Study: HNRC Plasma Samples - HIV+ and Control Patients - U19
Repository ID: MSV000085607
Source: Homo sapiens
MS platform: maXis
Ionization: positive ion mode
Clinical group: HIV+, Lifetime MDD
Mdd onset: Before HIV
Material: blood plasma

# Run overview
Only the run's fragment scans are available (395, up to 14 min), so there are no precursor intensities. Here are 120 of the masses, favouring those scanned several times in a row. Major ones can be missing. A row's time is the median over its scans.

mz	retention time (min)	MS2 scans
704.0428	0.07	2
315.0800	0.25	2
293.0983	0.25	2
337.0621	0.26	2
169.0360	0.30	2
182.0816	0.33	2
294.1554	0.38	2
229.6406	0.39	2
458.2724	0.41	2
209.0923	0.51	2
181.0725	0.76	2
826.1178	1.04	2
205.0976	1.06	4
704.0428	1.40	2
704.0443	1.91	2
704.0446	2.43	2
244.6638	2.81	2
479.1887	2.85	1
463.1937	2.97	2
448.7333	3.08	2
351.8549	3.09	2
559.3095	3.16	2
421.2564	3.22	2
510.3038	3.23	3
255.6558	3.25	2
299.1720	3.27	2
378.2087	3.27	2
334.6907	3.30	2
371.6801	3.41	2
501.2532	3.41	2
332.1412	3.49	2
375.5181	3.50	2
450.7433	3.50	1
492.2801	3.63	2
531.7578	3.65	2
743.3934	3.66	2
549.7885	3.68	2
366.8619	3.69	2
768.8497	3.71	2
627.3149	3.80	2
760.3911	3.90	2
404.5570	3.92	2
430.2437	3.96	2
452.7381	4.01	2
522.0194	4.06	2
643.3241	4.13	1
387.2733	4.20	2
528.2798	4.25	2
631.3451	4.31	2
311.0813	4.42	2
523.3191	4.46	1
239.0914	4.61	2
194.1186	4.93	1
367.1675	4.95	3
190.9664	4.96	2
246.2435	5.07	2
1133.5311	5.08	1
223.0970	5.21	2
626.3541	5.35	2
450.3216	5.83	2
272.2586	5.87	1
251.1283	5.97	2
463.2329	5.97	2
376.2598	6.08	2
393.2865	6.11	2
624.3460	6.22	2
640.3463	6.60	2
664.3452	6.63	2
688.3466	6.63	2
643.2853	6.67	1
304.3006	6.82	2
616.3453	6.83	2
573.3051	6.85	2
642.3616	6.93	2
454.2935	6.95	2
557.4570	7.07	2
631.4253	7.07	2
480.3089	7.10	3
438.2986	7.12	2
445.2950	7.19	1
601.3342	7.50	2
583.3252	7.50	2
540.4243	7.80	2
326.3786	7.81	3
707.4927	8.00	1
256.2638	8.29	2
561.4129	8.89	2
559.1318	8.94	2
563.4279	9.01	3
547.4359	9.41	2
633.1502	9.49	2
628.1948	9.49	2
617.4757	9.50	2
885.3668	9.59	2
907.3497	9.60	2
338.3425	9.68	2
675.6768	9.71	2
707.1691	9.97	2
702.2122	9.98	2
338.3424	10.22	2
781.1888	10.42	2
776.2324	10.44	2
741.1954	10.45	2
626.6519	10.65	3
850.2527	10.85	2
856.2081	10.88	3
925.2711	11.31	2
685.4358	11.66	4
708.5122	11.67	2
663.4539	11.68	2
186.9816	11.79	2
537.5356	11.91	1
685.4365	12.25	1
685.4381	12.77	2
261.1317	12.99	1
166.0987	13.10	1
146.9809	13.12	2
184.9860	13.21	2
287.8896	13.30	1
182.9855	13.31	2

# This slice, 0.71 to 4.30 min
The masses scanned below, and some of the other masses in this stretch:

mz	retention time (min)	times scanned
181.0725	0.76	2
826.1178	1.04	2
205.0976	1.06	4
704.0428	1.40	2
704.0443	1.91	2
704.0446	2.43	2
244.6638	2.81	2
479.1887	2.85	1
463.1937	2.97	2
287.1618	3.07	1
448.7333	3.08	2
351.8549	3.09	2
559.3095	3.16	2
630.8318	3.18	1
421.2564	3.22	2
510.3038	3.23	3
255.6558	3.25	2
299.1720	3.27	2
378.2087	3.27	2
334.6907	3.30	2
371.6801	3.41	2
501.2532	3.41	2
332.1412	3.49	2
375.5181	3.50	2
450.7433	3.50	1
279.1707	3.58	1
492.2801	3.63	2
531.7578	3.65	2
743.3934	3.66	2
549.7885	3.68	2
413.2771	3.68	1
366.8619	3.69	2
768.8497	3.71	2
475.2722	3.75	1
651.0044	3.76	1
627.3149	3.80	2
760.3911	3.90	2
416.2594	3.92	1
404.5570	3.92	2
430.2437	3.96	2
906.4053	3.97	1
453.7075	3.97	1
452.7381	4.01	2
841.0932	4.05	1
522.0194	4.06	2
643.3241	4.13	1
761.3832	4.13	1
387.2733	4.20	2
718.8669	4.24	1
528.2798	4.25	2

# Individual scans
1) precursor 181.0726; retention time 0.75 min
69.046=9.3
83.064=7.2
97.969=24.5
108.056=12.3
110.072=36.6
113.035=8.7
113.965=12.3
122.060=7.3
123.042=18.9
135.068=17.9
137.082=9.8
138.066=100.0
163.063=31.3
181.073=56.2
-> [M+H]+ of C7H8N4O2, probably Theobromine, Cn1cnc2c1c(=O)[nH]c(=O)n2C.
Peak assignments: 181.073 C7H9N4O2+ (precursor); 163.063 C7H7N4O+; 138.066 C6H8N3O+; 137.082 C6H9N4+; 113.035 C4H5N2O2+; 110.072 C5H8N3+; 108.056 C5H6N3+
Candidates for C7H8N4O2 [M+H]+, with the chance of each: Theobromine, Cn1cnc2c1c(=O)[nH]c(=O)n2C (0.88); none of these (0.12)

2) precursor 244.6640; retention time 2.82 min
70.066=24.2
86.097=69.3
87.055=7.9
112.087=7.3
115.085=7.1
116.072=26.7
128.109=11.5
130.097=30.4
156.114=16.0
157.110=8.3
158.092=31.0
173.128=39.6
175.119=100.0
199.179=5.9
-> Unknown.

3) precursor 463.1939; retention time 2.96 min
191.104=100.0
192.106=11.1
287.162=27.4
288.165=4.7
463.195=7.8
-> [M+H]+ of C20H26N6O7; a weak lead is abacavir 5'-glucuronide, Nc1nc(NC2CC2)c2ncn(C3C=CC(COC4OC(C(=O)O)C(O)C(O)C4O)C3)c2n1 or something close to it. Likely class: Purine nucleosides.
Peak assignments: 463.195 C20H27N6O7+ (precursor); 287.162 C14H19N6O+; 191.104 C8H11N6+

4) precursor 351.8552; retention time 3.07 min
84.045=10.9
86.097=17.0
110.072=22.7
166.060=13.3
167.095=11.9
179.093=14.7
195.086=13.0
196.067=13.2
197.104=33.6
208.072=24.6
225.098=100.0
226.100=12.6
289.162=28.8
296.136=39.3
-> Small ions: 110.072 C5H8N3+, 86.097 C5H12N+, 84.045 C4H6NO+.

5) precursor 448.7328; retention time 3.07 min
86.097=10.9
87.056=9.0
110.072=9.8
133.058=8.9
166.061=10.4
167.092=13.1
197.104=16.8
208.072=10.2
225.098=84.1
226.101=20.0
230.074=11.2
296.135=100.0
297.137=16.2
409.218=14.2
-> Small ions: 167.092 C6H15O5+, 87.056 C3H7N2O+, 86.097 C5H12N+.

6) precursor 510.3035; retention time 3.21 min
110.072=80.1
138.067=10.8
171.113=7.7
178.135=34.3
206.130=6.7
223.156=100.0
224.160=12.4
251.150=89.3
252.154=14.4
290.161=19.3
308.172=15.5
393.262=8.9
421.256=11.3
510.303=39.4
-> [M+H]+ of C23H39N7O6; a weak lead is CC(C)CC(NC(=O)CNC(=O)C(CC(C)C)NC(=O)C(N)Cc1cnc[nH]1)C(=O)NC(C)C(=O)O or something close to it. Likely class: Polypeptides.
Peak assignments: 510.303 C23H40N7O6+ (precursor); 421.256 C20H33N6O4+; 393.262 C19H33N6O3+; 308.172 C14H22N5O3+; 206.130 C11H16N3O+; 178.135 C10H16N3+; 171.113 C8H15N2O2+; 138.067 C6H8N3O+; 110.072 C5H8N3+
Candidates for C23H39N7O6 [M+H]+, with the chance of each: CC(C)CC(NC(=O)CNC(=O)C(CC(C)C)NC(=O)C(N)Cc1cnc[nH]1)C(=O)NC(C)C(=O)O (0.32); CCC(C)C(NC(=O)C(N)Cc1cnc[nH]1)C(=O)NCC(=O)NC(CC(C)C)C(=O)NC(C)C(=O)O (in silico) (0.03); none of these (0.65)

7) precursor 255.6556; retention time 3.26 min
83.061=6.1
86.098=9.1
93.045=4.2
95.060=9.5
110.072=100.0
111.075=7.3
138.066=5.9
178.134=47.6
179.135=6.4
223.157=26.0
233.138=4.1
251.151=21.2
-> Not annotated.

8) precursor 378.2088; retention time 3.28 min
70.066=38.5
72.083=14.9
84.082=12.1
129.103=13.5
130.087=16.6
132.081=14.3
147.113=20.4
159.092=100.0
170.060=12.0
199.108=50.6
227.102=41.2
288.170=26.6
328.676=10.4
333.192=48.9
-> Small ions: 159.092 C10H11N2+, 147.113 C6H15N2O2+, 132.081 C9H10N+, 130.087 C6H12NO2+, 129.103 C6H13N2O+, 70.066 C4H8N+.

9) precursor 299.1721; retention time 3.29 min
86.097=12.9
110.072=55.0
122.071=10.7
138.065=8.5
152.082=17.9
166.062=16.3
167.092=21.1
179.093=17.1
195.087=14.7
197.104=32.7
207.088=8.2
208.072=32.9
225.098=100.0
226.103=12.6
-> Tentative composition C13H23N4O4+.
Peak assignments: 225.098 C9H13N4O3+; 197.104 C8H13N4O2+; 179.093 C8H11N4O+; 166.062 C7H8N3O2+; 152.082 C7H10N3O+; 122.071 C6H8N3+; 110.072 C5H8N3+; 86.097 C5H12N+

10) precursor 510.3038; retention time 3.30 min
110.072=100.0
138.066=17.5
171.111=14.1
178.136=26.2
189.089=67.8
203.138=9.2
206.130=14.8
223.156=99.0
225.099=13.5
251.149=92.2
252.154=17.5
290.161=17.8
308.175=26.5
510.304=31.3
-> [M+H]+ of C23H39N7O6; a weak lead is CC(C)CC(NC(=O)CNC(=O)C(CC(C)C)NC(=O)C(N)Cc1cnc[nH]1)C(=O)NC(C)C(=O)O or something close to it. Likely class: Polypeptides.
Peak assignments: 510.304 C23H40N7O6+ (precursor); 308.175 C16H24N2O4+•; 290.161 C13H24NO6+; 251.149 C11H23O6+; 225.099 C9H13N4O3+; 223.156 C11H19N4O+; 206.130 C11H16N3O+; 178.136 C12H18O+•; 138.066 C6H8N3O+; 110.072 C5H8N3+
Candidates for C23H39N7O6 [M+H]+, with the chance of each: CC(C)CC(NC(=O)CNC(=O)C(CC(C)C)NC(=O)C(N)Cc1cnc[nH]1)C(=O)NC(C)C(=O)O (0.32); CCC(C)C(NC(=O)C(N)Cc1cnc[nH]1)C(=O)NCC(=O)NC(CC(C)C)C(=O)NC(C)C(=O)O (in silico) (0.03); none of these (0.65)

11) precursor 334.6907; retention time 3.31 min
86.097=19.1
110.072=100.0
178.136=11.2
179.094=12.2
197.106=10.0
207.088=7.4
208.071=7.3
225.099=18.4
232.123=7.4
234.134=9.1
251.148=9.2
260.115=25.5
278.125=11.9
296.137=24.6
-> Small ions: 110.072 C5H8N3+, 86.097 C5H12N+.

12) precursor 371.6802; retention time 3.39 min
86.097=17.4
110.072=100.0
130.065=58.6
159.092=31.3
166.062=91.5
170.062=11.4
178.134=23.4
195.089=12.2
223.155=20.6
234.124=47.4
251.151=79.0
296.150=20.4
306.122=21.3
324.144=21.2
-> Small ions: 159.092 C10H11N2+, 130.065 C9H8N+, 110.072 C5H8N3+, 86.097 C5H12N+.

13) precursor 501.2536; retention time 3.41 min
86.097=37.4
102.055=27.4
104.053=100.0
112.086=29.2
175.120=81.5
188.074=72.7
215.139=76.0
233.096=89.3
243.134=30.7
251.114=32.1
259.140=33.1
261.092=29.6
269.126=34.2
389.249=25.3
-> Small ions: 102.055 C4H8NO2+, 86.097 C5H12N+. Formula candidates: C26H37N4O4S+, score 0.10.

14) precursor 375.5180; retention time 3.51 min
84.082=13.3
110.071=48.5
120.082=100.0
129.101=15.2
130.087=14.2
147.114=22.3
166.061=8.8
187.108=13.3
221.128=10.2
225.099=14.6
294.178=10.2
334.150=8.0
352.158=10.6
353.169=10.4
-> Small ions: 130.087 C6H12NO2+, 120.082 C8H10N+, 110.071 C5H8N3+, 84.082 C5H10N+.

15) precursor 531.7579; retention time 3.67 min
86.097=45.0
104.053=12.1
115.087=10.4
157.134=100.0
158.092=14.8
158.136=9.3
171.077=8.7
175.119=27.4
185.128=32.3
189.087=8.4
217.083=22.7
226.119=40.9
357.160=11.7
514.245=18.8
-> Small ions: 171.077 C7H11N2O3+, 157.134 C8H17N2O+, 115.087 C5H11N2O+, 86.097 C5H12N+.

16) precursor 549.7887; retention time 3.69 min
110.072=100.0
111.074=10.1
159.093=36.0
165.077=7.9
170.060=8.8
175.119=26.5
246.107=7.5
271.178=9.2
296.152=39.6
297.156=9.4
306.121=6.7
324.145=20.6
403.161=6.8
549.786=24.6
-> Small ions: 159.093 C10H11N2+, 110.072 C5H8N3+.

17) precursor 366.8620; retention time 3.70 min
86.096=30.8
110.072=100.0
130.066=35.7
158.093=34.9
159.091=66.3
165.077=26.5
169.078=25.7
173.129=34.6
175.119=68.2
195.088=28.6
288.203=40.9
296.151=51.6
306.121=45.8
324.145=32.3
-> Small ions: 158.093 C6H12N3O2+, 130.066 C9H8N+, 110.072 C5H8N3+, 86.096 C5H12N+.

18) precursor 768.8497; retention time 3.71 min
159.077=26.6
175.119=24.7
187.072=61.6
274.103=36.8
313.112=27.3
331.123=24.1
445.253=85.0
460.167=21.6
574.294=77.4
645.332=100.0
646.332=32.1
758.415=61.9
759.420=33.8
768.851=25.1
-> Small ions: 159.077 C6H11N2O3+.

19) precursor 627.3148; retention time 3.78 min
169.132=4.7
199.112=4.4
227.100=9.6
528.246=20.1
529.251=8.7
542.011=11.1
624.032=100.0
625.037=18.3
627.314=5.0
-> C31H43N6O8+; most likely C31H42N6O8 as [M+H]+. No structure assigned. Some main peaks are unassigned, so the spectrum may be mixed.

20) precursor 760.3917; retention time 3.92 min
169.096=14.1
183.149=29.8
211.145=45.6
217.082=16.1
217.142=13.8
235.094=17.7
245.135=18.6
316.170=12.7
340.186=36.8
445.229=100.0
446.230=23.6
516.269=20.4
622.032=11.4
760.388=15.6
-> C33H58N7O11S+; most likely C33H57N7O11S as [M+H]+. No structure assigned. Likely class: Polypeptides.
Peak assignments: 760.388 C33H58N7O11S+ (precursor); 340.186 C20H26N3S+; 217.142 C7H17N6O2+; 217.082 C8H13N2O5+; 211.145 C11H19N2O2+; 169.096 C6H11N5O+•

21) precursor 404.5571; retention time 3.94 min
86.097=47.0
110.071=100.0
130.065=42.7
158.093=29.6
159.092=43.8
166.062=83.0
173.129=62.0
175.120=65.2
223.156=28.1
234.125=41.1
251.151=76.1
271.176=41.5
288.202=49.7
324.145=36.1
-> Small ions: 159.092 C10H11N2+, 158.093 C6H12N3O2+, 130.065 C9H8N+, 110.071 C5H8N3+, 86.097 C5H12N+.

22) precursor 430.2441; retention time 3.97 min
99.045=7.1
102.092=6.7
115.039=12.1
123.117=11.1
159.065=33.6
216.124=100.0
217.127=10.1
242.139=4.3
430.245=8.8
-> [M+H]+ of C21H35NO8, probably COC(=O)CCC(=O)OCCN1C(C)(C)CC(OC(=O)CCC(=O)OC)CC1(C)C. Likely class: Carboxylic acids and derivatives.
Peak assignments: 430.245 C21H36NO8+ (precursor); 242.139 C12H20NO4+; 216.124 C10H18NO4+; 159.065 C7H11O4+ from *CCOC(=O)CCC(=O)OC; 123.117 C9H15+; 115.039 C5H7O3+ from *C(=O)CCC(=O)OC; 102.092 C5H12NO+; 99.045 C5H7O2+
Candidates for C21H35NO8 [M+H]+, with the chance of each: COC(=O)CCC(=O)OCCN1C(C)(C)CC(OC(=O)CCC(=O)OC)CC1(C)C (0.78); none of these (0.22)

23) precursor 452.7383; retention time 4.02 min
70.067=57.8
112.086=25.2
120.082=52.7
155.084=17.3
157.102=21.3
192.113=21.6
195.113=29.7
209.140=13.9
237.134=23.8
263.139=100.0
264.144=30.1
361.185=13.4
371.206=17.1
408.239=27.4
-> Small ions: 157.102 C12H13+, 120.082 C8H10N+.

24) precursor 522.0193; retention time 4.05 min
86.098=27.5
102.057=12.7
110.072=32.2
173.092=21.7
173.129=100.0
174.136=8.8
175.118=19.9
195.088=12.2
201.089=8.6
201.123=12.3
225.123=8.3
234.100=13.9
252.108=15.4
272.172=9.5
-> Small ions: 173.129 C8H17N2O2+, 110.072 C5H8N3+.

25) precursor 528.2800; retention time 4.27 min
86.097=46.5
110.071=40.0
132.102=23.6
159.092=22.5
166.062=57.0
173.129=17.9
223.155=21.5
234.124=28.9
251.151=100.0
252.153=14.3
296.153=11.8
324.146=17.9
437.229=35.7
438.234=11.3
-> Small ions: 159.092 C10H11N2+, 110.071 C5H8N3+, 86.097 C5H12N+.

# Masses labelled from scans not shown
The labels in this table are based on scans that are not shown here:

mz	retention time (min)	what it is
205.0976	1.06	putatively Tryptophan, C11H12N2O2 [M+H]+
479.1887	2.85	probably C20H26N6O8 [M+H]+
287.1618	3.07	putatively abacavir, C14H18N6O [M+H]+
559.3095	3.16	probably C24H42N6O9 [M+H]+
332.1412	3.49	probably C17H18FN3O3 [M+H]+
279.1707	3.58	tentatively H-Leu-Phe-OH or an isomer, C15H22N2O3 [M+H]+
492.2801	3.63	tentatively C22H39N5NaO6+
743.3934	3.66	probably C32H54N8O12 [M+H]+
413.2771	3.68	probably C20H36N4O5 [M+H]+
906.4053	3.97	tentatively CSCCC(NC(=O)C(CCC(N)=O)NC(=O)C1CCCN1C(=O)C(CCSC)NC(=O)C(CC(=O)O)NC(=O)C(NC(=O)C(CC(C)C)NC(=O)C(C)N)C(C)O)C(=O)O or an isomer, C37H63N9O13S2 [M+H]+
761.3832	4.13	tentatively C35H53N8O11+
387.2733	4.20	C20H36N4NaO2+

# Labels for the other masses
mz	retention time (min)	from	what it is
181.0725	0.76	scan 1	likely Theobromine, C7H8N4O2 [M+H]+
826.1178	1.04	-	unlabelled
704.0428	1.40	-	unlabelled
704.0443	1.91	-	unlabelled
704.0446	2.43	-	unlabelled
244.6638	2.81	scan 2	unlabelled
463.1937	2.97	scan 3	tentatively abacavir 5'-glucuronide or an isomer, C20H26N6O7 [M+H]+
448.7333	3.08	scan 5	unlabelled
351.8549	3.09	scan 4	unlabelled
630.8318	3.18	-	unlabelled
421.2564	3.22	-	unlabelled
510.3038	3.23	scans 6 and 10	tentatively CC(C)CC(NC(=O)CNC(=O)C(CC(C)C)NC(=O)C(N)Cc1cnc[nH]1)C(=O)NC(C)C(=O)O or an isomer, C23H39N7O6 [M+H]+
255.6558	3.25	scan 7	unlabelled
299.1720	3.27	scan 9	tentatively C13H23N4O4+
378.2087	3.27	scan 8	unlabelled
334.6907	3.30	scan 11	unlabelled
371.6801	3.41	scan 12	unlabelled
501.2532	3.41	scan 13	unlabelled
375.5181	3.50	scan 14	unlabelled
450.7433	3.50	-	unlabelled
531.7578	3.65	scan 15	unlabelled
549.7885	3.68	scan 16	unlabelled
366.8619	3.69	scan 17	unlabelled
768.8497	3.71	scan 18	unlabelled
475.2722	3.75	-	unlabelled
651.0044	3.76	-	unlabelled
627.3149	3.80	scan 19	probably C31H42N6O8 [M+H]+ (the spectrum may be mixed)
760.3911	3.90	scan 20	probably C33H57N7O11S [M+H]+
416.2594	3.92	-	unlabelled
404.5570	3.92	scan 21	unlabelled
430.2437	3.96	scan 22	likely COC(=O)CCC(=O)OCCN1C(C)(C)CC(OC(=O)CCC(=O)OC)CC1(C)C, C21H35NO8 [M+H]+, usually a lab contaminant
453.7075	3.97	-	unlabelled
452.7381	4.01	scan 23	unlabelled
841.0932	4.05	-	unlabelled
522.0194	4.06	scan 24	unlabelled
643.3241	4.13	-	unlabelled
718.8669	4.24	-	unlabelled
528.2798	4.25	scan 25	unlabelled